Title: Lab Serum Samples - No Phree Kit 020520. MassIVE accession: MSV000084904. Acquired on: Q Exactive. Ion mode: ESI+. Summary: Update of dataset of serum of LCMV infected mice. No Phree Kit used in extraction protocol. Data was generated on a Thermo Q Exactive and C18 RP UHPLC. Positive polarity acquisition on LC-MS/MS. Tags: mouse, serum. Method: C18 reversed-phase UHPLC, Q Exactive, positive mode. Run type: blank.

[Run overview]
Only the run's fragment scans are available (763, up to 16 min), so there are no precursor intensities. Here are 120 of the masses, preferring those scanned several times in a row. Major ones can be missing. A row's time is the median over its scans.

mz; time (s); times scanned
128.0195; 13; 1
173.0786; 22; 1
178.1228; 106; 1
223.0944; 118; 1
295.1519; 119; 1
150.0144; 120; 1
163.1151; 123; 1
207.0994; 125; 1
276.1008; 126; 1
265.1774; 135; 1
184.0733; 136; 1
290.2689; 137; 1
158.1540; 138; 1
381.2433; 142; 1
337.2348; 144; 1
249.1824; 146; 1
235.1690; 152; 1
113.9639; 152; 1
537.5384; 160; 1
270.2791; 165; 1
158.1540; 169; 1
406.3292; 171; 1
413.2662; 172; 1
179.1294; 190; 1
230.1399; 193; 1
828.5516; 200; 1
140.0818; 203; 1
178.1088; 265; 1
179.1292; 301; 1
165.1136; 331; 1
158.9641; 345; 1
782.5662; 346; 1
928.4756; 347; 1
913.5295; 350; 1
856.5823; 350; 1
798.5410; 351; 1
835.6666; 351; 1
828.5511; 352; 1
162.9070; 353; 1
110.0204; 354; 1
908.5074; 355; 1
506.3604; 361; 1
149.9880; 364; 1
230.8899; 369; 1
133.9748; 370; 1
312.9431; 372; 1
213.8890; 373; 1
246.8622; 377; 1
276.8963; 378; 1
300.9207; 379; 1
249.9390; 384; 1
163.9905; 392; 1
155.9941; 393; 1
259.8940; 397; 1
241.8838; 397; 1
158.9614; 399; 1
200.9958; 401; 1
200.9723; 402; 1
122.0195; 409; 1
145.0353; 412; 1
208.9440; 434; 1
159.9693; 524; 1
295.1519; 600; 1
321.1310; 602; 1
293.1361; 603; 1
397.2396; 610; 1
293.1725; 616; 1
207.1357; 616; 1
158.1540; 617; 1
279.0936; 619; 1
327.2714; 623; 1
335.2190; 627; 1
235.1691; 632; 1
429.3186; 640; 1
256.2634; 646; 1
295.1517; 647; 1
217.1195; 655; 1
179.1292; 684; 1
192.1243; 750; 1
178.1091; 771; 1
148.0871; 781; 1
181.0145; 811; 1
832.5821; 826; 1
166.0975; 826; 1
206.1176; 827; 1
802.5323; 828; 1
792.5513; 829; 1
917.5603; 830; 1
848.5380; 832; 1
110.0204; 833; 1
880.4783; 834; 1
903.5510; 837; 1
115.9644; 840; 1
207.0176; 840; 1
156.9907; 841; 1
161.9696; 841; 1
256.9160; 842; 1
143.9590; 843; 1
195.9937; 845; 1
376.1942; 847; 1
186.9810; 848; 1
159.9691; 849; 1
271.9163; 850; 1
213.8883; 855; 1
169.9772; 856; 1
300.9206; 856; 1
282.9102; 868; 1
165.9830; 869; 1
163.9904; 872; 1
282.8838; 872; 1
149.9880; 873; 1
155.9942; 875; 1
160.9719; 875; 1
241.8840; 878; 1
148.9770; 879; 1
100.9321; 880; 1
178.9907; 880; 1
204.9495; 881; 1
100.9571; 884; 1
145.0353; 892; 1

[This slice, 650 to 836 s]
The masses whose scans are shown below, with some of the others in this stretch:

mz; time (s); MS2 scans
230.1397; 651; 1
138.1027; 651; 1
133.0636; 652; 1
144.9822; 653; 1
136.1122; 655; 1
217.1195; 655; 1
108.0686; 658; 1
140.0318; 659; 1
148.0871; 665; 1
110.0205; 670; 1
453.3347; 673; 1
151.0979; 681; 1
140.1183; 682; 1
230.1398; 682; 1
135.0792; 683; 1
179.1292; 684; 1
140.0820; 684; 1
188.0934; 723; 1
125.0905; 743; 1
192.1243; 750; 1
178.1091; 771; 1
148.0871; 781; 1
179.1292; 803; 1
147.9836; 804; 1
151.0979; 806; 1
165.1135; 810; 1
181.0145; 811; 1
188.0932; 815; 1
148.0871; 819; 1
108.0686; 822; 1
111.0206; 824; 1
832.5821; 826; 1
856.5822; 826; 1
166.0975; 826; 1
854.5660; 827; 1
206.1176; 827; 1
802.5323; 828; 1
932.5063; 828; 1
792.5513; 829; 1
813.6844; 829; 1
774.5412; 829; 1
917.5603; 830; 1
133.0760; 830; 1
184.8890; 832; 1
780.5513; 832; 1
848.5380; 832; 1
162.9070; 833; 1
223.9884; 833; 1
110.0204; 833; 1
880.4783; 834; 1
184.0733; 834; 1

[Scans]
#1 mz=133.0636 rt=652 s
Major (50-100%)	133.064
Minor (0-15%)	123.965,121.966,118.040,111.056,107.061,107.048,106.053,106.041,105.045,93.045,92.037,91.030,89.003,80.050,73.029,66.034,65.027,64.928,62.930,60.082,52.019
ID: Precursor loses HCN to 106.053. Small ions: 118.040 C6H4N3+, 105.045 C6H5N2+, 93.045 C5H5N2+, 91.030 C5H3N2+, 80.050 C5H6N+, 66.034 C4H4N+.

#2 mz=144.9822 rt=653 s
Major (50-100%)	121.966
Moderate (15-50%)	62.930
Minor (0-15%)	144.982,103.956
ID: Likely inorganic or metal-containing ion. Confidence 0.80.

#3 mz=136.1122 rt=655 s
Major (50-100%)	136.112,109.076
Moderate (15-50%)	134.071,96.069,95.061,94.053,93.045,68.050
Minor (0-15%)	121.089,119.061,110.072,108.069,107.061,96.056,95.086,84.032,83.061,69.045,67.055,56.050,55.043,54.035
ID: Ion formula probably C9H14N+.

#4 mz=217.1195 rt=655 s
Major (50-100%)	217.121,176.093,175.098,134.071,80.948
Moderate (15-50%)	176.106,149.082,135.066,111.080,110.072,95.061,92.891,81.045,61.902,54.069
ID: Ion formula probably C10H13N6+. This ion alone may not settle the call. Confidence 0.57.
Annotated peaks:
- 217.121: precursor
- 176.106: C9H12N4+•
- 176.093: C8H10N5+ (C2H3N lost)
- 175.098: C9H11N4+ (CH2N2 lost)
- 149.082: C7H9N4+ (C3H4N2 lost)
- 135.066: C6H7N4+ (C4H6N2 lost)
- 134.071: C7H8N3+ (C3H5N3 lost)
- 110.072: C5H8N3+
- 95.061: C5H7N2+
- 81.045: C4H5N2+

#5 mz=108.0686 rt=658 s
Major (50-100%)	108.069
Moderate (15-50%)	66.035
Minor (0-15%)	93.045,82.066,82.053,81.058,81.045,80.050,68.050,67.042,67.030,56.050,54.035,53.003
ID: Precursor loses HCN to 81.058. Small ions: 93.045 C5H5N2+, 81.045 C4H5N2+, 80.050 C5H6N+, 68.050 C4H6N+, 67.030 C3H3N2+, 66.035 C4H4N+, 56.050 C3H6N+.

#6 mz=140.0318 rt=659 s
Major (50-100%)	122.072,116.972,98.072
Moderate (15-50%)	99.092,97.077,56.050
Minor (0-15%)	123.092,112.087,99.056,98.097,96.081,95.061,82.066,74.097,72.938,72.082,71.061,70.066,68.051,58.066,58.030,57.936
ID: No confident match or formula.

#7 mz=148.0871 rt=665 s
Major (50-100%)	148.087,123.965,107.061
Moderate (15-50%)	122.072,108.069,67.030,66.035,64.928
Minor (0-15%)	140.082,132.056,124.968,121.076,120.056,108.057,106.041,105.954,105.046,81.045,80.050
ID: The ion is C8H10N3+. Confidence 0.93.
Annotated peaks:
- 148.087: precursor
- 132.056: C7H6N3+ (CH4 lost)
- 122.072: C6H8N3+ (C2H2 lost)
- 121.076: C7H9N2+ (HCN lost)
- 120.056: C6H6N3+ (C2H4 lost)
- 108.069: C6H8N2+•
- 108.057: C5H6N3+ (C3H4 lost)
- 107.061: C6H7N2+ (C2H3N lost)
- 106.041: C5H4N3+ (C3H6 lost)
- 105.046: C6H5N2+ (C2H5N lost)
- 81.045: C4H5N2+ (C4H5N lost)
- 80.050: C5H6N+ (C3H4N2 lost)
- 67.030: C3H3N2+ (C5H7N lost)
- 66.035: C4H4N+ (C4H6N2 lost)

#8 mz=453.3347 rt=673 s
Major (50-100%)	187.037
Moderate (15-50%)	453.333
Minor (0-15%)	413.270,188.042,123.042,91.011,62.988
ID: Ion formula probably C28H46NaO3+. Confidence 0.58.
Annotated peaks:
- 453.333: precursor
- 187.037: C9H8NaO3+
- 123.042: C5H8NaO2+
Possible structures for C28H46O3 [M+Na]+ (probability):
- 0.11 Cc1c(O)cc2c(c1C=O)OC(C)(CCCC(C)CCCC(C)CCCC(C)C)CC2
- 0.10 Cc1cc(O)c(C=O)c2c1OC(C)(CCCC(C)CCCC(C)CCCC(C)C)CC2
- 0.06 CC(=O)c1c(O)ccc2c1OC(C)(CCCC(C)CCCC(C)CCCC(C)C)CC2
- 0.04 CC(=O)c1cc2c(cc1O)OC(C)(CCCC(C)CCCC(C)CCCC(C)C)CC2
- 0.69 none of these

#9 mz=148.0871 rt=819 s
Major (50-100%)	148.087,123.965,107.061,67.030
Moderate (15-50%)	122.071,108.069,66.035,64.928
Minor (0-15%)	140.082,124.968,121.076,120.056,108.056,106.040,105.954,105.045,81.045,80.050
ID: The ion is C8H10N3+. Confidence 0.93.
Annotated peaks:
- 148.087: precursor
- 122.071: C6H8N3+ (C2H2 lost)
- 121.076: C7H9N2+ (HCN lost)
- 120.056: C6H6N3+ (C2H4 lost)
- 108.069: C6H8N2+•
- 108.056: C5H6N3+ (C3H4 lost)
- 107.061: C6H7N2+ (C2H3N lost)
- 106.040: C5H4N3+ (C3H6 lost)
- 105.045: C6H5N2+ (C2H5N lost)
- 81.045: C4H5N2+ (C4H5N lost)
- 80.050: C5H6N+ (C3H4N2 lost)
- 67.030: C3H3N2+ (C5H7N lost)
- 66.035: C4H4N+ (C4H6N2 lost)

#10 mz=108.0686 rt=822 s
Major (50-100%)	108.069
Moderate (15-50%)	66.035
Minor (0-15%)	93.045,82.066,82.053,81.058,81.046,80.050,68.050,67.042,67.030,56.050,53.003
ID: Precursor loses HCN to 81.058. Small ions: 93.045 C5H5N2+, 81.046 C4H5N2+, 80.050 C5H6N+, 68.050 C4H6N+, 67.030 C3H3N2+, 66.035 C4H4N+.

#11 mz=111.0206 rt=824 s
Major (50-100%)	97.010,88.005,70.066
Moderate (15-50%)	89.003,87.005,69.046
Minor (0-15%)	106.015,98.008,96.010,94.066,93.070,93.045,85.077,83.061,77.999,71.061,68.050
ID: Unknown.

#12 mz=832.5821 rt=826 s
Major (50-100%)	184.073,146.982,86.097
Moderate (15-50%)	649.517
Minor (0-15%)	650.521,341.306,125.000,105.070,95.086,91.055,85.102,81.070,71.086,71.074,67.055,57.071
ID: Ion formula probably C46H84NNaO8P+. Confidence 0.85. Likely class: Glycerophospholipids.
Annotated peaks:
- 341.306: C21H41O3+
- 146.982: C2H5NaO4P+
- 105.070: C8H9+
- 95.086: C7H11+
- 91.055: C7H7+
- 86.097: C5H12N+
- 85.102: C6H13+
- 81.070: C6H9+
- 71.086: C5H11+
- 67.055: C5H7+
- 57.071: C4H9+

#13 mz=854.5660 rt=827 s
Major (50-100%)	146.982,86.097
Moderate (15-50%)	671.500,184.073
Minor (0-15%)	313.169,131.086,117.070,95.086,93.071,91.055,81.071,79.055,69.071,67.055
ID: Ion C48H82NNaO8P+, likely [M+Na]+ of C48H82NO8P; structure open. Confidence 0.89. Likely class: Glycerophospholipids.
Annotated peaks:
- 146.982: C2H5NaO4P+
- 131.086: C10H11+
- 117.070: C9H9+
- 95.086: C7H11+
- 93.071: C7H9+
- 91.055: C7H7+
- 86.097: C5H12N+
- 81.071: C6H9+
- 79.055: C6H7+
- 69.071: C5H9+
- 67.055: C5H7+

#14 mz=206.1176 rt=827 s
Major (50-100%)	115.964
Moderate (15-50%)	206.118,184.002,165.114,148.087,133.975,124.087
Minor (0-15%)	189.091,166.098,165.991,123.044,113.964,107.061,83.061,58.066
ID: Ion formula probably C12H16NO2+. This spectrum alone may not be enough to confirm it. Some main peaks are unassigned, so the spectrum may be mixed.

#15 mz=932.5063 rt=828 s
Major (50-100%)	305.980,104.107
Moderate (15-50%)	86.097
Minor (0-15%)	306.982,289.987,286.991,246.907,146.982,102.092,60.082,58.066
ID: Small ions: 104.107 C5H14NO+, 102.092 C5H12NO+, 86.097 C5H12N+. Commonly read as 104.107 (choline), 86.097 (leucine or isoleucine immonium), though other structures fit.

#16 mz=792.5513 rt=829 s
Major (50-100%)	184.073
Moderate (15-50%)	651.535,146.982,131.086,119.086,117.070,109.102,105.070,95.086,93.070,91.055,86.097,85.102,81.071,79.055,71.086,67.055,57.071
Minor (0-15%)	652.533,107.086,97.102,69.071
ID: Ion formula probably C45H79NO8P+. Confidence 0.85. Likely class: Glycerophospholipids.
Annotated peaks:
- 652.533: C42H70NO4+
- 184.073: C5H15NO4P+
- 131.086: C10H11+
- 119.086: C9H11+
- 117.070: C9H9+
- 109.102: C8H13+
- 107.086: C8H11+
- 105.070: C8H9+
- 97.102: C7H13+
- 95.086: C7H11+
- 93.070: C7H9+
- 91.055: C7H7+
- 86.097: C5H12N+
- 85.102: C6H13+
- 81.071: C6H9+
- 79.055: C6H7+
- 71.086: C5H11+
- 69.071: C5H9+
- 67.055: C5H7+
- 57.071: C4H9+

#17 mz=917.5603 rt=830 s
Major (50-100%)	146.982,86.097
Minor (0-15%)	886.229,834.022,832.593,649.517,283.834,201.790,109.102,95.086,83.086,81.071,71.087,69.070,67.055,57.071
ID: Small ions: 95.086 C7H11+, 86.097 C5H12N+, 83.086 C6H11+, 81.071 C6H9+, 69.070 C5H9+, 67.055 C5H7+, 57.071 C4H9+. Commonly read as 86.097 (leucine or isoleucine immonium), though other structures fit.

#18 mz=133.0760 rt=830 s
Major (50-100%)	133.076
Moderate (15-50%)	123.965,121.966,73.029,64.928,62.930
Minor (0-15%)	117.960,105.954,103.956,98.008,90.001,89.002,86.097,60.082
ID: Small ions: 73.029 C3H5O2+, 60.082 C3H10N+.

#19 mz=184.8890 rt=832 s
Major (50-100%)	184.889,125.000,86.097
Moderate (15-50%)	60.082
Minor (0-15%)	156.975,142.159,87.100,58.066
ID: Not annotated.

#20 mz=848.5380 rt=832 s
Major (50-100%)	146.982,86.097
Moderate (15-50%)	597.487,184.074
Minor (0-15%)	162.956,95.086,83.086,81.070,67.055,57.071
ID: Small ions: 95.086 C7H11+, 86.097 C5H12N+, 81.070 C6H9+.

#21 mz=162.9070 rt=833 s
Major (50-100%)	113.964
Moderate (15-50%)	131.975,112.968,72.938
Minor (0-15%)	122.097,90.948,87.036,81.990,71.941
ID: Likely inorganic or metal-containing ion. Confidence 0.80.

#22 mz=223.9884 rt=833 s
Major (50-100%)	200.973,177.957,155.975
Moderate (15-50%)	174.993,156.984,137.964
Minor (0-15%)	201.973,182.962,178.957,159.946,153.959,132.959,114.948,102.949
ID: Likely inorganic or metal-containing ion. Confidence 0.80.

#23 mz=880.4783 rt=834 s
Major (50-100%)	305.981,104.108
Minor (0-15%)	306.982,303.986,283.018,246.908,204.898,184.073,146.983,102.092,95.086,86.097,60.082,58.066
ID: Small ions: 104.108 C5H14NO+, 102.092 C5H12NO+, 86.097 C5H12N+, 60.082 C3H10N+. Commonly read as 104.108 (choline), though other structures fit.

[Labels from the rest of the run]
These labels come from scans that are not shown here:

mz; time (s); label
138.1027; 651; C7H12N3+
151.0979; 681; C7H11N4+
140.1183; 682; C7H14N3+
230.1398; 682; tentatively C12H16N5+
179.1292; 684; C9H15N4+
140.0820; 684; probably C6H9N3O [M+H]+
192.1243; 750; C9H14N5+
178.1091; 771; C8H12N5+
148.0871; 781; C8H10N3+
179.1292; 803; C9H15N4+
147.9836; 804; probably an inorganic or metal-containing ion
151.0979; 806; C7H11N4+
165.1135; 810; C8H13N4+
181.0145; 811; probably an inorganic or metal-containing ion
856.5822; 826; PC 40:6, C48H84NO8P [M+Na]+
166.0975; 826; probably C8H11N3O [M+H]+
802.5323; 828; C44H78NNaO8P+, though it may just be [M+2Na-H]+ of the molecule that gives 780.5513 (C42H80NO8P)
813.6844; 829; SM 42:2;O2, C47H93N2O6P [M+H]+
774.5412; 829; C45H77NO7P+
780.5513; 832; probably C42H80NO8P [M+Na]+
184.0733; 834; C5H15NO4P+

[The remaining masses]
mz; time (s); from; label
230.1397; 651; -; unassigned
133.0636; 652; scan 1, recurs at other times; unassigned (perhaps background, or a peak's tail)
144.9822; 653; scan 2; probably an inorganic or metal-containing ion
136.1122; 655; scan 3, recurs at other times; tentatively C9H14N+ (perhaps background, or a peak's tail)
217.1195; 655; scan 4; tentatively C10H13N6+
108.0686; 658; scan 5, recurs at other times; unassigned (perhaps background, or a peak's tail)
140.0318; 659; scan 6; unassigned
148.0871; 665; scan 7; C8H10N3+
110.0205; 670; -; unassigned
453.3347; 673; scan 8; tentatively C28H46NaO3+
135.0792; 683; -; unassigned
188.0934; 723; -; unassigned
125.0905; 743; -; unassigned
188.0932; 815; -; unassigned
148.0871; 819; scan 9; C8H10N3+
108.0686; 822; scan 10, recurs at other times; unassigned (perhaps background, or a peak's tail)
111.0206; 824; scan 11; unassigned
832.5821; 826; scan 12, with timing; tentatively C46H84NNaO8P+, though it may just be [M+H]+ of the molecule that gives 854.5660 (C48H82NO8P)
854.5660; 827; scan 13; probably C48H82NO8P [M+Na]+
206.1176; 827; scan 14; tentatively C12H16NO2+ (the spectrum may be mixed)
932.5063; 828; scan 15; unassigned
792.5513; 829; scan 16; tentatively C45H79NO8P+
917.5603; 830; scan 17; unassigned
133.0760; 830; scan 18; unassigned
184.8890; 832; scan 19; unassigned
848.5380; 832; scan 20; unassigned
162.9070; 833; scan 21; probably an inorganic or metal-containing ion
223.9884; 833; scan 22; probably an inorganic or metal-containing ion
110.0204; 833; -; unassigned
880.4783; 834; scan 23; unassigned